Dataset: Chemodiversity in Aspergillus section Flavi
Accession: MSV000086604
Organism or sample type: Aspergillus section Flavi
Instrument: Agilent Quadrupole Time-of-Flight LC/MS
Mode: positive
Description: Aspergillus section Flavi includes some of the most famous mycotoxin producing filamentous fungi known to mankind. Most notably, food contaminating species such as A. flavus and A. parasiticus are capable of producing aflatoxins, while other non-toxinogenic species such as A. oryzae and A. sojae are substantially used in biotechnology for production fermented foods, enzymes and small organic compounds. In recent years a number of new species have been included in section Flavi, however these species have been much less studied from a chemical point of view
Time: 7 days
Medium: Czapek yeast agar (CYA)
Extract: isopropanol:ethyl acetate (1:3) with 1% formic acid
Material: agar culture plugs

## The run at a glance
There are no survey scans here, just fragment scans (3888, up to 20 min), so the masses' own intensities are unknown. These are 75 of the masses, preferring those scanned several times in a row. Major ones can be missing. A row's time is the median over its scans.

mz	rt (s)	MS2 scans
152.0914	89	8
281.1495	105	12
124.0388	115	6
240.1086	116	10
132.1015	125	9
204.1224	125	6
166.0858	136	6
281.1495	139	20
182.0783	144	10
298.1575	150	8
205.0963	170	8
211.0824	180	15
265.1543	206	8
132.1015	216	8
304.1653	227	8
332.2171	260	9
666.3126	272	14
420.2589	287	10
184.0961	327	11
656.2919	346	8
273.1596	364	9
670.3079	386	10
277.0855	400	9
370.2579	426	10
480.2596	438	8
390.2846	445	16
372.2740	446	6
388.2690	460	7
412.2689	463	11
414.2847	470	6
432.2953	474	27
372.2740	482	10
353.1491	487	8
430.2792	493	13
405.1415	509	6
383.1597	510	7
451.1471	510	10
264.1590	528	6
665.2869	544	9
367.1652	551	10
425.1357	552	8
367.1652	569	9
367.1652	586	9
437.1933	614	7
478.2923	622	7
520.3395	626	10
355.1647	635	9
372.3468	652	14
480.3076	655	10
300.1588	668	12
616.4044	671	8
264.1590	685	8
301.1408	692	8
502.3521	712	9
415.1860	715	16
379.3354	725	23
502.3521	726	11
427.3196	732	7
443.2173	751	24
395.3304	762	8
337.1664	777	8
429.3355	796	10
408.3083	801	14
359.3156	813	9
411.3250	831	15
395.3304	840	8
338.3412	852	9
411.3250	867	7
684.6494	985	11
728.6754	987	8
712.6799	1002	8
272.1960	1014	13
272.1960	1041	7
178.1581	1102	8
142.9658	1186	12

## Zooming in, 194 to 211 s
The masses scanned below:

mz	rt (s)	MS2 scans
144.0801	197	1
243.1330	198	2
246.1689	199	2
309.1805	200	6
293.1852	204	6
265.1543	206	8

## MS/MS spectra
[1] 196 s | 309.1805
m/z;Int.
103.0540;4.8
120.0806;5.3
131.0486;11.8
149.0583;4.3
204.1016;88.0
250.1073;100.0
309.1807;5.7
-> Ion C16H25N2O4+, likely [M]+ of C16H25N2O4; structure open. (p = 0.96).
Peaks: 309.1807: C16H25N2O4+ (precursor); 250.1073: C13H16NO4+ (loss of C3H9N); 204.1016: C12H14NO2+ (loss of C4H11NO2); 149.0583: C9H9O2+ (loss of C7H16N2O2); 131.0486: C9H7O+ (loss of C7H18N2O3); 120.0806: C8H10N+ (loss of C8H15NO4); 103.0540: C8H7+
Possible structures for C16H25N2O4 [M]+ (probability): C[N+](C)(C)CC(O)CC(=O)NC(Cc1ccccc1)C(=O)O (in silico) (21%); none of these (79%)

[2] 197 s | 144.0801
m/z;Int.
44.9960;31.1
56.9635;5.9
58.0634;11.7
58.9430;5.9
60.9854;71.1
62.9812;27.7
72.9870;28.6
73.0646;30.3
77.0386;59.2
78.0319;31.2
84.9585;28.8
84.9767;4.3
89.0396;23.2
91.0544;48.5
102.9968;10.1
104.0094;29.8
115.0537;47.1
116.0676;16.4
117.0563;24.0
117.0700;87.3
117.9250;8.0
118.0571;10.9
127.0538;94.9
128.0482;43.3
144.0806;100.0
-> Composition C10H10N+; not identified further. (p = 0.96).
Peaks: 144.0806: C10H10N+ (precursor); 128.0482: C9H6N+ (loss of CH4); 127.0538: C10H7+ (loss of NH3); 117.0700: C9H9+ (loss of HCN); 117.0563: C8H7N+•; 115.0537: C9H7+ (loss of CH3N); 91.0544: C7H7+ (loss of C3H3N); 77.0386: C6H5+ (loss of C4H5N)

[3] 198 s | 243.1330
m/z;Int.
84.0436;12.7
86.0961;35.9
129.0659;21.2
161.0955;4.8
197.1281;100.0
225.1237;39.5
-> Ion C11H19N2O4+, likely [M+H]+ of C11H18N2O4; structure open. (p = 0.83). Likely class: Carboxylic acids and derivatives.
Peaks: 225.1237: C11H17N2O3+ (loss of H2O); 197.1281: C10H17N2O2+ (loss of CH2O2); 129.0659: C5H9N2O2+ (loss of C6H10O2); 86.0961: C5H12N+ (loss of C6H7NO4); 84.0436: C4H6NO+ (loss of C7H13NO3)
Possible structures for C11H18N2O4 [M+H]+ (probability): 3-(5-butan-2-yl-3,6-dioxopiperazin-2-yl)propanoic acid, CCC(C)C1NC(=O)C(CCC(=O)O)NC1=O (7%); PyroglutamylIsoleucine, CCC(C)C(NC(=O)C1CCC(=O)N1)C(=O)O (6%); Pyroglutamylleucine, CC(C)CC(NC(=O)C1CCC(=O)N1)C(=O)O (5%); none of these (82%)

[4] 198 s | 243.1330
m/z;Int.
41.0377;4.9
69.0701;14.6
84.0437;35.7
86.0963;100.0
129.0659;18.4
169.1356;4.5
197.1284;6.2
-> Composition C11H19N2O4+; not identified further. (p = 1.00). Likely class: Carboxylic acids and derivatives.
Peaks: 197.1284: C10H17N2O2+ (loss of CH2O2); 129.0659: C5H9N2O2+ (loss of C6H10O2); 86.0963: C5H12N+ (loss of C6H7NO4); 84.0437: C4H6NO+ (loss of C7H13NO3); 69.0701: C5H9+ (loss of C6H10N2O4); 41.0377: C3H5+

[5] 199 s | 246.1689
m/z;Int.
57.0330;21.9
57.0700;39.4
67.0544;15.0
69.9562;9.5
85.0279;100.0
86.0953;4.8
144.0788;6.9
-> Composition C12H24NO4+; not identified further. (p = 1.00). Likely class: Fatty Acyls.
Peaks: 86.0953: C5H12N+ (loss of C7H12O4); 85.0279: C4H5O2+ (loss of C8H19NO2); 67.0544: C5H7+ (loss of C7H17NO4); 57.0700: C4H9+ (loss of C8H15NO4); 57.0330: C3H5O+ (loss of C9H19NO3)

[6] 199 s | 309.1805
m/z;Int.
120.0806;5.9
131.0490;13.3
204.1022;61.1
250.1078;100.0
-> Ion C16H25N2O4+, likely [M]+ of C16H25N2O4; structure open. (p = 0.97).
Peaks: 250.1078: C13H16NO4+ (loss of C3H9N); 204.1022: C12H14NO2+ (loss of C4H11NO2); 131.0490: C9H7O+ (loss of C7H18N2O3); 120.0806: C8H10N+ (loss of C8H15NO4)
Possible structures for C16H25N2O4 [M]+ (probability): C[N+](C)(C)CC(O)CC(=O)NC(Cc1ccccc1)C(=O)O (in silico) (21%); none of these (79%)

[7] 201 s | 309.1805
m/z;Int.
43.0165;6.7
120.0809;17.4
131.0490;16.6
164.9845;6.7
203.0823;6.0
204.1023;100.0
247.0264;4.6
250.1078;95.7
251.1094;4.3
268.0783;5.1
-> Ion C16H25N2O4+, likely [M]+ of C16H25N2O4; structure open. (p = 0.95).
Peaks: 250.1078: C13H16NO4+ (loss of C3H9N); 204.1023: C12H14NO2+ (loss of C4H11NO2); 131.0490: C9H7O+ (loss of C7H18N2O3); 120.0809: C8H10N+ (loss of C8H15NO4)
Possible structures for C16H25N2O4 [M]+ (probability): C[N+](C)(C)CC(O)CC(=O)NC(Cc1ccccc1)C(=O)O (in silico) (21%); none of these (79%)

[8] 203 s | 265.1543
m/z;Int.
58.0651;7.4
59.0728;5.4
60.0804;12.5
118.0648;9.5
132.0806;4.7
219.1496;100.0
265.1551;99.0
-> Ion formula probably C14H21N2O3+. (p = 0.89). Likely class: Carboxylic acids and derivatives.
Peaks: 265.1551: C14H21N2O3+ (precursor); 219.1496: C13H19N2O+ (loss of CH2O2); 132.0806: C9H10N+ (loss of C5H11NO3); 118.0648: C8H8N+ (loss of C6H13NO3); 60.0804: C3H10N+; 58.0651: C3H8N+
Possible structures for C14H21N2O3 [M]+ (probability): C[N+](C)(C)CC(=O)NC(Cc1ccccc1)C(=O)O (in silico) (22%); none of these (78%)

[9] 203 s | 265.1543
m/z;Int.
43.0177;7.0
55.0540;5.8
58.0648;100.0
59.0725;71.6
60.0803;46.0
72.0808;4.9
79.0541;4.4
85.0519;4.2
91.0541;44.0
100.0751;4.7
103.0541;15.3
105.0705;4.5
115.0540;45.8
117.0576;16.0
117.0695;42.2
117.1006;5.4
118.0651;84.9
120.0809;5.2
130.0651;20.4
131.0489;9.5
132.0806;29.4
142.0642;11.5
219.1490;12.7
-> Composition C14H21N2O3+; not identified further. (p = 0.95).
Peaks: 219.1490: C13H19N2O+ (loss of CH2O2); 142.0642: C10H8N+; 132.0806: C9H10N+ (loss of C5H11NO3); 131.0489: C9H7O+ (loss of C5H14N2O2); 130.0651: C9H8N+ (loss of C5H13NO3); 120.0809: C8H10N+ (loss of C6H11NO3); 118.0651: C8H8N+ (loss of C6H13NO3); 117.0695: C9H9+ (loss of C5H12N2O3); 117.0576: C8H7N+•; 115.0540: C9H7+ (loss of C5H14N2O3); 105.0705: C8H9+ (loss of C6H12N2O3); 103.0541: C8H7+ (loss of C6H14N2O3); 100.0751: C5H10NO+ (loss of C9H11NO2); 91.0541: C7H7+ (loss of C7H14N2O3); 79.0541: C6H7+ (loss of C8H14N2O3); 72.0808: C4H10N+ (loss of C10H11NO3); 60.0803: C3H10N+; 58.0648: C3H8N+; 55.0540: C4H7+; 43.0177: C2H3O+

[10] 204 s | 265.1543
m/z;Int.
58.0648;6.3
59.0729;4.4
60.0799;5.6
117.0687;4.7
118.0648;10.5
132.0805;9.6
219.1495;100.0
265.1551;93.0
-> Ion formula probably C14H21N2O3+. (p = 0.89). Likely class: Carboxylic acids and derivatives.
Peaks: 265.1551: C14H21N2O3+ (precursor); 219.1495: C13H19N2O+ (loss of CH2O2); 132.0805: C9H10N+ (loss of C5H11NO3); 118.0648: C8H8N+ (loss of C6H13NO3); 117.0687: C9H9+ (loss of C5H12N2O3); 60.0799: C3H10N+; 58.0648: C3H8N+
Possible structures for C14H21N2O3 [M]+ (probability): C[N+](C)(C)CC(=O)NC(Cc1ccccc1)C(=O)O (in silico) (22%); none of these (78%)

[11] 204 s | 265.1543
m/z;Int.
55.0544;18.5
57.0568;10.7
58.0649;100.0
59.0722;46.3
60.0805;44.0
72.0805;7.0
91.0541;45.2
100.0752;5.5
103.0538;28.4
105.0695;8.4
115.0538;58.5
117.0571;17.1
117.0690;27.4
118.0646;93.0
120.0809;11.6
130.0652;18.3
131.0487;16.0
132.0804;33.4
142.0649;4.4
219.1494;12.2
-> Composition C14H21N2O3+; not identified further. (p = 0.95).
Peaks: 219.1494: C13H19N2O+ (loss of CH2O2); 142.0649: C10H8N+; 132.0804: C9H10N+ (loss of C5H11NO3); 131.0487: C9H7O+ (loss of C5H14N2O2); 130.0652: C9H8N+ (loss of C5H13NO3); 120.0809: C8H10N+ (loss of C6H11NO3); 118.0646: C8H8N+ (loss of C6H13NO3); 117.0690: C9H9+ (loss of C5H12N2O3); 115.0538: C9H7+ (loss of C5H14N2O3); 105.0695: C8H9+ (loss of C6H12N2O3); 103.0538: C8H7+ (loss of C6H14N2O3); 100.0752: C5H10NO+ (loss of C9H11NO2); 91.0541: C7H7+ (loss of C7H14N2O3); 72.0805: C4H10N+ (loss of C10H11NO3); 60.0805: C3H10N+; 58.0649: C3H8N+; 55.0544: C4H7+
Possible structures for C14H21N2O3 [M]+ (probability): C[N+](C)(C)CC(=O)NC(Cc1ccccc1)C(=O)O (in silico) (22%); none of these (78%)

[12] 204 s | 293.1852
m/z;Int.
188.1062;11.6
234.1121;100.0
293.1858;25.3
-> Ion C16H25N2O3+, likely [M]+ of C16H25N2O3; structure open. (p = 0.84). Likely class: Carboxylic acids and derivatives.
Peaks: 293.1858: C16H25N2O3+ (precursor); 234.1121: C13H16NO3+ (loss of C3H9N); 188.1062: C12H14NO+ (loss of C4H11NO2)
Possible structures for C16H25N2O3 [M]+ (probability): C[N+](C)(C)CCCC(=O)NC(Cc1ccccc1)C(=O)O (in silico) (22%); none of these (78%)

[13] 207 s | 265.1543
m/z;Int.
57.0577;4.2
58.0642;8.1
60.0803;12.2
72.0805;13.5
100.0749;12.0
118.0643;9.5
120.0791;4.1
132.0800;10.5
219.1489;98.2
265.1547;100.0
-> Ion formula probably C14H21N2O3+. (p = 0.89). Likely class: Carboxylic acids and derivatives.
Peaks: 265.1547: C14H21N2O3+ (precursor); 219.1489: C13H19N2O+ (loss of CH2O2); 132.0800: C9H10N+ (loss of C5H11NO3); 118.0643: C8H8N+ (loss of C6H13NO3); 100.0749: C5H10NO+ (loss of C9H11NO2); 72.0805: C4H10N+ (loss of C10H11NO3); 60.0803: C3H10N+; 58.0642: C3H8N+
Possible structures for C14H21N2O3 [M]+ (probability): C[N+](C)(C)CC(=O)NC(Cc1ccccc1)C(=O)O (in silico) (22%); none of these (78%)

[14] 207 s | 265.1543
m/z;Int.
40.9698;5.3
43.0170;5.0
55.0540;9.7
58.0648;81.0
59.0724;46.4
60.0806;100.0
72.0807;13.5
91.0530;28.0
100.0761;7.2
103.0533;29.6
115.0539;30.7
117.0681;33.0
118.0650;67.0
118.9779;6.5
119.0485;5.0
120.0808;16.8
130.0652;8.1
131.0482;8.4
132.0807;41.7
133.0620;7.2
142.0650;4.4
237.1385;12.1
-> Composition C14H21N2O3+; not identified further. (p = 0.95).
Peaks: 142.0650: C10H8N+; 132.0807: C9H10N+ (loss of C5H11NO3); 131.0482: C9H7O+ (loss of C5H14N2O2); 130.0652: C9H8N+ (loss of C5H13NO3); 120.0808: C8H10N+ (loss of C6H11NO3); 119.0485: C8H7O+ (loss of C6H14N2O2); 118.0650: C8H8N+ (loss of C6H13NO3); 115.0539: C9H7+ (loss of C5H14N2O3); 103.0533: C8H7+ (loss of C6H14N2O3); 100.0761: C5H10NO+ (loss of C9H11NO2); 91.0530: C7H7+ (loss of C7H14N2O3); 72.0807: C4H10N+ (loss of C10H11NO3); 60.0806: C3H10N+; 58.0648: C3H8N+; 55.0540: C4H7+; 43.0170: C2H3O+
Possible structures for C14H21N2O3 [M]+ (probability): C[N+](C)(C)CC(=O)NC(Cc1ccccc1)C(=O)O (in silico) (22%); none of these (78%)

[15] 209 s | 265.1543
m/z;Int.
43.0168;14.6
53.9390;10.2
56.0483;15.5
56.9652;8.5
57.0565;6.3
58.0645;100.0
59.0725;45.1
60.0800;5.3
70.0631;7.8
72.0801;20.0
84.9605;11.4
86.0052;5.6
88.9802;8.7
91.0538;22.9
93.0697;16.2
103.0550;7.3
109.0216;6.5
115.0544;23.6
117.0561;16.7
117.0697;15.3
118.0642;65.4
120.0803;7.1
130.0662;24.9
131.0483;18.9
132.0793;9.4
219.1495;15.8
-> Composition C14H21N2O3+; not identified further. (p = 0.95).
Peaks: 219.1495: C13H19N2O+ (loss of CH2O2); 131.0483: C9H7O+ (loss of C5H14N2O2); 120.0803: C8H10N+ (loss of C6H11NO3); 118.0642: C8H8N+ (loss of C6H13NO3); 117.0697: C9H9+ (loss of C5H12N2O3); 117.0561: C8H7N+•; 115.0544: C9H7+ (loss of C5H14N2O3); 93.0697: C7H9+ (loss of C7H12N2O3); 91.0538: C7H7+ (loss of C7H14N2O3); 72.0801: C4H10N+ (loss of C10H11NO3); 60.0800: C3H10N+; 58.0645: C3H8N+; 43.0168: C2H3O+
Possible structures for C14H21N2O3 [M]+ (probability): C[N+](C)(C)CC(=O)NC(Cc1ccccc1)C(=O)O (in silico) (22%); none of these (78%)

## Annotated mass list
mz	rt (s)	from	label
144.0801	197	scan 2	C10H10N+
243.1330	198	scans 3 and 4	probably C11H18N2O4 [M+H]+
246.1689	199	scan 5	C12H24NO4+
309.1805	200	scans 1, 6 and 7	probably C16H25N2O4 [M]+
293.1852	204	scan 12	probably C16H25N2O3 [M]+
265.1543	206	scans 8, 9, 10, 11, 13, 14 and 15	tentatively C14H21N2O3+